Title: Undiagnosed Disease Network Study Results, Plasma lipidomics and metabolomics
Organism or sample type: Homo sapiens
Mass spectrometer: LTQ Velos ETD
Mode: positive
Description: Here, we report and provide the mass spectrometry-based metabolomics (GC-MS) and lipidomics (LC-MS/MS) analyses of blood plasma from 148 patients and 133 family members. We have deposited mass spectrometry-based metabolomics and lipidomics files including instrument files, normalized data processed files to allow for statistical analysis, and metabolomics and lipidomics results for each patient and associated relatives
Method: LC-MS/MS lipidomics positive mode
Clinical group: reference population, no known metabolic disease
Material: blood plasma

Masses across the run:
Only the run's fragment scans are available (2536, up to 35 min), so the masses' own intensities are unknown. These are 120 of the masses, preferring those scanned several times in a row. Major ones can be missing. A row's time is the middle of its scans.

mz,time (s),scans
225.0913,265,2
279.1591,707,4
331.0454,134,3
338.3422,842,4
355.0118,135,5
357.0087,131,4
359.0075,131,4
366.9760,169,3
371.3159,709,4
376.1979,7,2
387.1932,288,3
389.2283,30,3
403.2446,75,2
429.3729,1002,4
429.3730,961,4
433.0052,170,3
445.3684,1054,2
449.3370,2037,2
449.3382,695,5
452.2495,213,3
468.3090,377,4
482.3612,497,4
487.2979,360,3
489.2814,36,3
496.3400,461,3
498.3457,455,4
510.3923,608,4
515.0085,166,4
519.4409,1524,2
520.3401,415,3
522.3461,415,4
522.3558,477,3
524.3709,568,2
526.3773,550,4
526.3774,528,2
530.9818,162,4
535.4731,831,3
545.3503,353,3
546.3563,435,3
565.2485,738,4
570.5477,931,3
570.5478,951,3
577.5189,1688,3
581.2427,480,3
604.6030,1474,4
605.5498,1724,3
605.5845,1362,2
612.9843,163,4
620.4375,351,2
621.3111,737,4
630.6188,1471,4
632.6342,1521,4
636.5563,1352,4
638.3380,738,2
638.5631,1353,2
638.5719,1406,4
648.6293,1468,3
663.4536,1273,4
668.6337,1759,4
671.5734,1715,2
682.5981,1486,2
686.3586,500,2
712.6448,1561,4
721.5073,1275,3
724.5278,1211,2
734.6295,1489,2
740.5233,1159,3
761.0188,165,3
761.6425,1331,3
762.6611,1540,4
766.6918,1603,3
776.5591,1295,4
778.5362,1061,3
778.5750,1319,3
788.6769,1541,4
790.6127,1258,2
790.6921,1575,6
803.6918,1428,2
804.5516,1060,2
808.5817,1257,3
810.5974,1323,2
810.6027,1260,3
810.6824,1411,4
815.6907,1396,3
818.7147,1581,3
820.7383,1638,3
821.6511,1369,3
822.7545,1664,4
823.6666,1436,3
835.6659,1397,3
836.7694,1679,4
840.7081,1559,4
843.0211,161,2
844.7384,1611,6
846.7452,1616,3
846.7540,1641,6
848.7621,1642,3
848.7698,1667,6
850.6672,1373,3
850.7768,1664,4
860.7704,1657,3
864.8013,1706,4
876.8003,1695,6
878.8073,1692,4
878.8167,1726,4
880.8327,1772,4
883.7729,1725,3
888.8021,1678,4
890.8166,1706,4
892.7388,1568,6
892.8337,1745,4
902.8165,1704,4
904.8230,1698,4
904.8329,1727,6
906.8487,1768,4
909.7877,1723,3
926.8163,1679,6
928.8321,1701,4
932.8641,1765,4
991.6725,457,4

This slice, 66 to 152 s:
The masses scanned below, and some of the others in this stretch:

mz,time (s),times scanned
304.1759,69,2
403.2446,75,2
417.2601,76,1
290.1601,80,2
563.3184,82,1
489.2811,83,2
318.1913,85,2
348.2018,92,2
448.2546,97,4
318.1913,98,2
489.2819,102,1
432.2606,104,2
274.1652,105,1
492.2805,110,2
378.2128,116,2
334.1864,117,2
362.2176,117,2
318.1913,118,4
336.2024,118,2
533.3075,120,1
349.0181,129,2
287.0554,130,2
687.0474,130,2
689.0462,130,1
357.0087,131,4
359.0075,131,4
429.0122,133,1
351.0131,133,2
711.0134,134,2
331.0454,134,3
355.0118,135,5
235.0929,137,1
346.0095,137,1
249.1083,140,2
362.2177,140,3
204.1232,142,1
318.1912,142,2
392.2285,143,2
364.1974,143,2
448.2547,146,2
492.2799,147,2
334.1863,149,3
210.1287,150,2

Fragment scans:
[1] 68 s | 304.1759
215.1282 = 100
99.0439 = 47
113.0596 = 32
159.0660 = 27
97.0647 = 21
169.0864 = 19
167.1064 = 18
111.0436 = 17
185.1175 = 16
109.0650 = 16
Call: Ion formula probably C14H26NO6+.
Annotated peaks: 97.0647 C6H9O+; 99.0439 C5H7O2+; 109.0650 C7H9O+; 111.0436 C6H7O2+; 113.0596 C6H9O2+; 159.0660 C7H11O4+; 167.1064 C10H15O2+; 169.0864 C9H13O3+; 185.1175 C10H17O3+; 215.1282 C11H19O4+

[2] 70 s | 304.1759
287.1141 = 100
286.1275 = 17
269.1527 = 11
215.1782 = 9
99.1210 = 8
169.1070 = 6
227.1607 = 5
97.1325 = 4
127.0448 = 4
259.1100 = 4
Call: Ion formula probably C14H26NO6+. This scan alone may not settle the call. Much of the strong signal is not assigned to this ion.

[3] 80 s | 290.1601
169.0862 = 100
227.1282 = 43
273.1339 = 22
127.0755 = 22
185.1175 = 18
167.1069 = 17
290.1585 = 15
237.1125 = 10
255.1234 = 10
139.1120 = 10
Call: Ion formula C13H24NO6+; adduct and structure open.
Annotated peaks: 127.0755 C7H11O2+; 139.1120 C9H15O+; 167.1069 C10H15O2+; 169.0862 C9H13O3+; 185.1175 C10H17O3+; 227.1282 C12H19O4+; 237.1125 C13H17O4+; 255.1234 C13H19O5+; 273.1339 C13H21O6+; 290.1585 C13H24NO6+ (precursor)

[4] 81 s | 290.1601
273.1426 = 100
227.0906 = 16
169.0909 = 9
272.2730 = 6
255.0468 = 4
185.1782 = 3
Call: Ion formula C13H24NO6+; adduct and structure open. This scan alone may not settle the call. Much of the strong signal is not assigned to this ion.

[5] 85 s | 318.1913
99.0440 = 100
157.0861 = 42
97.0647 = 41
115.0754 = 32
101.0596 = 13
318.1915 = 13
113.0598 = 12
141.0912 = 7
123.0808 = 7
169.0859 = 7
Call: Ion formula C15H28NO6+; adduct and structure open.
Annotated peaks: 97.0647 C6H9O+; 99.0440 C5H7O2+; 101.0596 C5H9O2+; 113.0598 C6H9O2+; 115.0754 C6H11O2+; 123.0808 C8H11O+; 141.0912 C8H13O2+; 157.0861 C8H13O3+; 169.0859 C9H13O3+; 318.1915 C15H28NO6+ (precursor)

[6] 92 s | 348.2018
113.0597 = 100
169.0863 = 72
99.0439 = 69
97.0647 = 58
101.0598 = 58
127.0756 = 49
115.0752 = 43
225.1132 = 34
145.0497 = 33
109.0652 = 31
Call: Ion formula C16H30NO7+; adduct and structure open.
Annotated peaks: 97.0647 C6H9O+; 99.0439 C5H7O2+; 101.0598 C5H9O2+; 109.0652 C7H9O+; 113.0597 C6H9O2+; 115.0752 C6H11O2+; 127.0756 C7H11O2+; 145.0497 C6H9O4+; 169.0863 C9H13O3+

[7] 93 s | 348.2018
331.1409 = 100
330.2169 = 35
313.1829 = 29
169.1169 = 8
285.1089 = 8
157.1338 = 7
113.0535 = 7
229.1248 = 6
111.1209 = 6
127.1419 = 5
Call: Ion formula probably C16H30NO7+. This scan alone may not settle the call. Much of the strong signal is not assigned to this ion.

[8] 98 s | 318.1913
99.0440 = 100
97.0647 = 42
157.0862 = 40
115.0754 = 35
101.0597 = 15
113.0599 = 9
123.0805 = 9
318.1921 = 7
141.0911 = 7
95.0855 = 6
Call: Ion formula C15H28NO6+; adduct and structure open.
Annotated peaks: 95.0855 C7H11+; 97.0647 C6H9O+; 99.0440 C5H7O2+; 101.0597 C5H9O2+; 113.0599 C6H9O2+; 115.0754 C6H11O2+; 123.0805 C8H11O+; 141.0911 C8H13O2+; 157.0862 C8H13O3+; 318.1921 C15H28NO6+ (precursor)

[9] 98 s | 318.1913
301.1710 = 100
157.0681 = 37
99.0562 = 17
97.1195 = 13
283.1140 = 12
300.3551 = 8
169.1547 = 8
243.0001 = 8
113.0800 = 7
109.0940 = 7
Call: Ion formula C15H28NO6+; adduct and structure open. This scan alone may not settle the call. Much of the strong signal is not assigned to this ion.

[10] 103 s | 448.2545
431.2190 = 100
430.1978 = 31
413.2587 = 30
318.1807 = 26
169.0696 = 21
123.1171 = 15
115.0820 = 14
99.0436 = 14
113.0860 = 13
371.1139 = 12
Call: By mass alone: 123.1171 C9H15+. No confident formula. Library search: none.

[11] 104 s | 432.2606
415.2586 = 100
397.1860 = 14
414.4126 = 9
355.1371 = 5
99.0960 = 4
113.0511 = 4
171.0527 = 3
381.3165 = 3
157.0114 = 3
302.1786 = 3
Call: Ion formula probably C21H38NO8+. This scan alone may not settle the call.
Annotated peaks: 415.2586 C21H37NO7+•

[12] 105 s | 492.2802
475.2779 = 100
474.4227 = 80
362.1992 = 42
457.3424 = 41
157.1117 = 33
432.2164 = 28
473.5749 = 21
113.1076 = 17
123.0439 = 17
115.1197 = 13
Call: Ion formula C23H42NO10+; adduct and structure open. This scan alone may not settle the call.

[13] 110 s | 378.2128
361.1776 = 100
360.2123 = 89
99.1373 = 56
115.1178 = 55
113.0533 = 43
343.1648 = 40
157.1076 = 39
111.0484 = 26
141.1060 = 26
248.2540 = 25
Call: No confident formula. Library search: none.

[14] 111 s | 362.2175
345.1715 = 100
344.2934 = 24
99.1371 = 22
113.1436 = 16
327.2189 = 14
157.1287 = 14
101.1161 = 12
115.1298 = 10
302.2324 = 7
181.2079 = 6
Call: Ion formula C17H32NO7+; adduct and structure open. This scan alone may not settle the call. Much of the strong signal is not assigned to this ion.

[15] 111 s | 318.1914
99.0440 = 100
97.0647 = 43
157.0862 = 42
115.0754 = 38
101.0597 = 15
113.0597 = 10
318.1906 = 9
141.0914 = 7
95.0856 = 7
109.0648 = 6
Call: Ion C15H28NO6+, likely [M+NH4]+ of C15H24O6; structure open.
Annotated peaks: 95.0856 C7H11+; 97.0647 C6H9O+; 99.0440 C5H7O2+; 101.0597 C5H9O2+; 109.0648 C7H9O+; 113.0597 C6H9O2+; 115.0754 C6H11O2+; 141.0914 C8H13O2+; 157.0862 C8H13O3+; 318.1906 C15H28NO6+ (precursor)

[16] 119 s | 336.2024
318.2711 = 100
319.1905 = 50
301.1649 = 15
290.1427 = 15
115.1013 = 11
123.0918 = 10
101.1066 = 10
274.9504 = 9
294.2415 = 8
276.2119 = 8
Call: Neutral losses: H2O + NH3 to 301.1649. By mass alone: 123.0918 C7H11N2+. No confident formula. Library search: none.

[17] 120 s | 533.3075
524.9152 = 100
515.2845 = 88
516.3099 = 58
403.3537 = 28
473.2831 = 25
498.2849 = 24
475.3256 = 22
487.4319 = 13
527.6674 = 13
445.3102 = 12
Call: Ion formula probably C28H46NaO8+. This scan alone may not settle the call.

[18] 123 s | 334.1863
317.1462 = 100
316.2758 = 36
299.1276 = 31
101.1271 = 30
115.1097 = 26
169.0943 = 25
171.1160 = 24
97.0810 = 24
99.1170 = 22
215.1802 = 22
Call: Ion formula probably C15H28NO7+. This scan alone may not settle the call.

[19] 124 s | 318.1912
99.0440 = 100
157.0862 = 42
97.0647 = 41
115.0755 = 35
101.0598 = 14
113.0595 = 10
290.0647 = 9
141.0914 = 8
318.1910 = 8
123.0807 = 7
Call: Ion formula C15H28NO6+; adduct and structure open.
Annotated peaks: 97.0647 C6H9O+; 99.0440 C5H7O2+; 101.0598 C5H9O2+; 113.0595 C6H9O2+; 115.0755 C6H11O2+; 123.0807 C8H11O+; 141.0914 C8H13O2+; 157.0862 C8H13O3+; 318.1910 C15H28NO6+ (precursor)

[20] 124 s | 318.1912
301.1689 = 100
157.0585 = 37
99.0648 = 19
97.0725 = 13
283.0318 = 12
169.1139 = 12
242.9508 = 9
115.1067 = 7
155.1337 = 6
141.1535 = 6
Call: Ion formula probably C15H28NO6+. This scan alone may not settle the call.

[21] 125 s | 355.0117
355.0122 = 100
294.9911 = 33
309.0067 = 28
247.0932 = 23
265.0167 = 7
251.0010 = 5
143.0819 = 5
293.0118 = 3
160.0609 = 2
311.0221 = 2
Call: Neutral losses: CH2O2 to 309.0067, C2H4O2 to 294.9911. By mass alone: 143.0819 C6H11N2O2+. Ranked ion formulas (unconfirmed): C9H17ClKN2O6S+, score 0.08. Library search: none.

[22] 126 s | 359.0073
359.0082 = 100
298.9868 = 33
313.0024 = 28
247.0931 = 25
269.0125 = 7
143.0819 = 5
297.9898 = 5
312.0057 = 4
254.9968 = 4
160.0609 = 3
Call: Neutral losses: CH2O2 to 313.0024, C2H4O2 to 298.9868. By mass alone: 143.0819 C6H11N2O2+. No confident formula. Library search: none.

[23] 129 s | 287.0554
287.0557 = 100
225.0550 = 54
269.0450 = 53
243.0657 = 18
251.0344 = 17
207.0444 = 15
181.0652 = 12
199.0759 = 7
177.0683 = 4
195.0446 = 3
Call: Precursor ion composition C15H11O6+; no structure assigned.
Annotated peaks: 181.0652 C13H9O+; 195.0446 C13H7O2+; 199.0759 C13H11O2+; 225.0550 C14H9O3+; 243.0657 C14H11O4+; 269.0450 C15H9O5+; 287.0557 C15H11O6+ (precursor)

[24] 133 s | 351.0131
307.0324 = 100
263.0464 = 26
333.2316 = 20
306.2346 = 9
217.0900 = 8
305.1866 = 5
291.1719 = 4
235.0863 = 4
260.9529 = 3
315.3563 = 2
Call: Reads as iron adduct ion (FeC12H16O7Na+). This scan alone may not settle the call.

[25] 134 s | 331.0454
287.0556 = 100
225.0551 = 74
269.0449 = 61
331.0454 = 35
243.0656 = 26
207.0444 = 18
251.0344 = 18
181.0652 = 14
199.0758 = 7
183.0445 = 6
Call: Precursor ion composition C16H11O8+; no structure assigned.
Annotated peaks: 181.0652 C13H9O+; 183.0445 C12H7O2+; 199.0758 C13H11O2+; 225.0551 C14H9O3+; 243.0656 C14H11O4+; 269.0449 C15H9O5+; 287.0556 C15H11O6+; 331.0454 C16H11O8+ (precursor)

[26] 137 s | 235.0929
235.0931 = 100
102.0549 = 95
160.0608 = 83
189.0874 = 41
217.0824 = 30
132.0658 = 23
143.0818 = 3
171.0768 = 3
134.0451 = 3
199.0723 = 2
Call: [M+H]+ of C8H14N2O6, probably Ethylenediaminetriacetic acid, O=C(O)CNCCN(CC(=O)O)CC(=O)O.
Candidates for C8H14N2O6 [M+H]+, with the chance of each: Ethylenediaminetriacetic acid, O=C(O)CNCCN(CC(=O)O)CC(=O)O: 70%; none of these: 30%
Annotated peaks: 102.0549 C4H8NO2+; 132.0658 C5H10NO3+; 160.0608 C6H10NO4+; 189.0874 C7H13N2O4+; 217.0824 C8H13N2O5+; 235.0931 C8H15N2O6+ (precursor)

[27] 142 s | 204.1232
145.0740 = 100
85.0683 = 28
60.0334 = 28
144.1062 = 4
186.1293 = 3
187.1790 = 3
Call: Ion formula probably C9H18NO4+.

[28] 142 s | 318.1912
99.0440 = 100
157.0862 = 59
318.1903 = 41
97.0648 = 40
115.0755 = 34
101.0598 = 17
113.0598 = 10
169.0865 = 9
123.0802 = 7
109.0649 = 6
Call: Ion C15H28NO6+, likely [M+NH4]+ of C15H24O6; structure open.
Annotated peaks: 97.0648 C6H9O+; 99.0440 C5H7O2+; 101.0598 C5H9O2+; 109.0649 C7H9O+; 113.0598 C6H9O2+; 115.0755 C6H11O2+; 123.0802 C8H11O+; 157.0862 C8H13O3+; 169.0865 C9H13O3+; 318.1903 C15H28NO6+ (precursor)

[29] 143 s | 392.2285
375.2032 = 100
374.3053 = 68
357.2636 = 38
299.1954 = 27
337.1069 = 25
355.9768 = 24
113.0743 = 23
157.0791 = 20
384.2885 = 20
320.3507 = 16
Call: Ion formula probably C18H34NO8+. This scan alone may not settle the call.

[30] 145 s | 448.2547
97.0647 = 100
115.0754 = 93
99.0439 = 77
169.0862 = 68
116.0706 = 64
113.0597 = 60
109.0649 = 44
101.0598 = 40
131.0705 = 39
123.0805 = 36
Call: Ion formula probably C21H38NO9+.
Annotated peaks: 97.0647 C6H9O+; 99.0439 C5H7O2+; 101.0598 C5H9O2+; 109.0649 C7H9O+; 113.0597 C6H9O2+; 115.0754 C6H11O2+; 123.0805 C8H11O+; 131.0705 C6H11O3+; 169.0862 C9H13O3+

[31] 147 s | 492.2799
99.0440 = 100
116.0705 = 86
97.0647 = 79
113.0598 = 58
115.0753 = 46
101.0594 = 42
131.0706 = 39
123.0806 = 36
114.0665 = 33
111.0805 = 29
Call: Ion formula C23H42NO10+; adduct and structure open.
Annotated peaks: 97.0647 C6H9O+; 99.0440 C5H7O2+; 101.0594 C5H9O2+; 111.0805 C7H11O+; 113.0598 C6H9O2+; 115.0753 C6H11O2+; 123.0806 C8H11O+; 131.0706 C6H11O3+

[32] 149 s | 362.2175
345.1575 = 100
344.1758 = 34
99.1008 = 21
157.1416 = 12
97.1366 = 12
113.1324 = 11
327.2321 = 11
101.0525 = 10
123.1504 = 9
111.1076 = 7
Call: Ion formula C17H32NO7+; adduct and structure open. This scan alone may not settle the call.

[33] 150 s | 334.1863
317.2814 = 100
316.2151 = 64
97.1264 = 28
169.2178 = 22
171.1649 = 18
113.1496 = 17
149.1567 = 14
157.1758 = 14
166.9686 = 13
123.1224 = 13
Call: Ion formula C15H28NO7+; adduct and structure open. This scan alone may not settle the call.

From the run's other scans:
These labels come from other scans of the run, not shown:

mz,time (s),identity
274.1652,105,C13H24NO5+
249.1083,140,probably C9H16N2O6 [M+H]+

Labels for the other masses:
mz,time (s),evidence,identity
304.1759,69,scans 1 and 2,tentatively C14H26NO6+
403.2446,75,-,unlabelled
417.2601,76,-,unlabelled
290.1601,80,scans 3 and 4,C13H24NO6+
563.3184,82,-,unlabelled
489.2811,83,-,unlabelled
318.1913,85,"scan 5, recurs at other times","C15H28NO6+ (perhaps background, or a peak's tail)"
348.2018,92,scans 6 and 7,C16H30NO7+
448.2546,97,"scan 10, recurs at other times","unlabelled (perhaps background, or a peak's tail)"
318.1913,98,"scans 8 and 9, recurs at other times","C15H28NO6+ (perhaps background, or a peak's tail)"
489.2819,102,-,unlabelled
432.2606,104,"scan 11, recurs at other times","tentatively C21H38NO8+ (perhaps background, or a peak's tail)"
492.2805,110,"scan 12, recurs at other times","probably C23H42NO10+ (perhaps background, or a peak's tail)"
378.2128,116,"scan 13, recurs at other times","unlabelled (perhaps background, or a peak's tail)"
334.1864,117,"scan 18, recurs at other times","tentatively C15H28NO7+ (perhaps background, or a peak's tail)"
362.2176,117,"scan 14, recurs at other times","probably C17H32NO7+ (the spectrum may be mixed) (perhaps background, or a peak's tail)"
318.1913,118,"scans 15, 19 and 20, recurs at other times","probably C15H24O6 [M+NH4]+ (perhaps background, or a peak's tail)"
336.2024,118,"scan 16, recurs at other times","unlabelled (perhaps background, or a peak's tail)"
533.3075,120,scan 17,tentatively C28H46NaO8+
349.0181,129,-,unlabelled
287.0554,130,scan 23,C15H11O6+
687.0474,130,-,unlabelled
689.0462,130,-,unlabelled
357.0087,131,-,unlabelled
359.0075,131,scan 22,unlabelled
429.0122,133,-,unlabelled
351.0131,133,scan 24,probably an iron adduct ion
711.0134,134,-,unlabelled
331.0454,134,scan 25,C16H11O8+
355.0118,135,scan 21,unlabelled
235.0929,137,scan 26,"likely Ethylenediaminetriacetic acid, C8H14N2O6 [M+H]+"
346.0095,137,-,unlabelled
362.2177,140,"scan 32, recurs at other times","probably C17H32NO7+ (perhaps background, or a peak's tail)"
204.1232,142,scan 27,tentatively C9H18NO4+
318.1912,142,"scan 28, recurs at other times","probably C15H24O6 [M+NH4]+ (perhaps background, or a peak's tail)"
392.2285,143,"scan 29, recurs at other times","tentatively C18H34NO8+ (perhaps background, or a peak's tail)"
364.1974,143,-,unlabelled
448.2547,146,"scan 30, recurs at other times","tentatively C21H38NO9+ (perhaps background, or a peak's tail)"
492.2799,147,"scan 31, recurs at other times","C23H42NO10+ (perhaps background, or a peak's tail)"
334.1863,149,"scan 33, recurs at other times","probably C15H28NO7+ (perhaps background, or a peak's tail)"
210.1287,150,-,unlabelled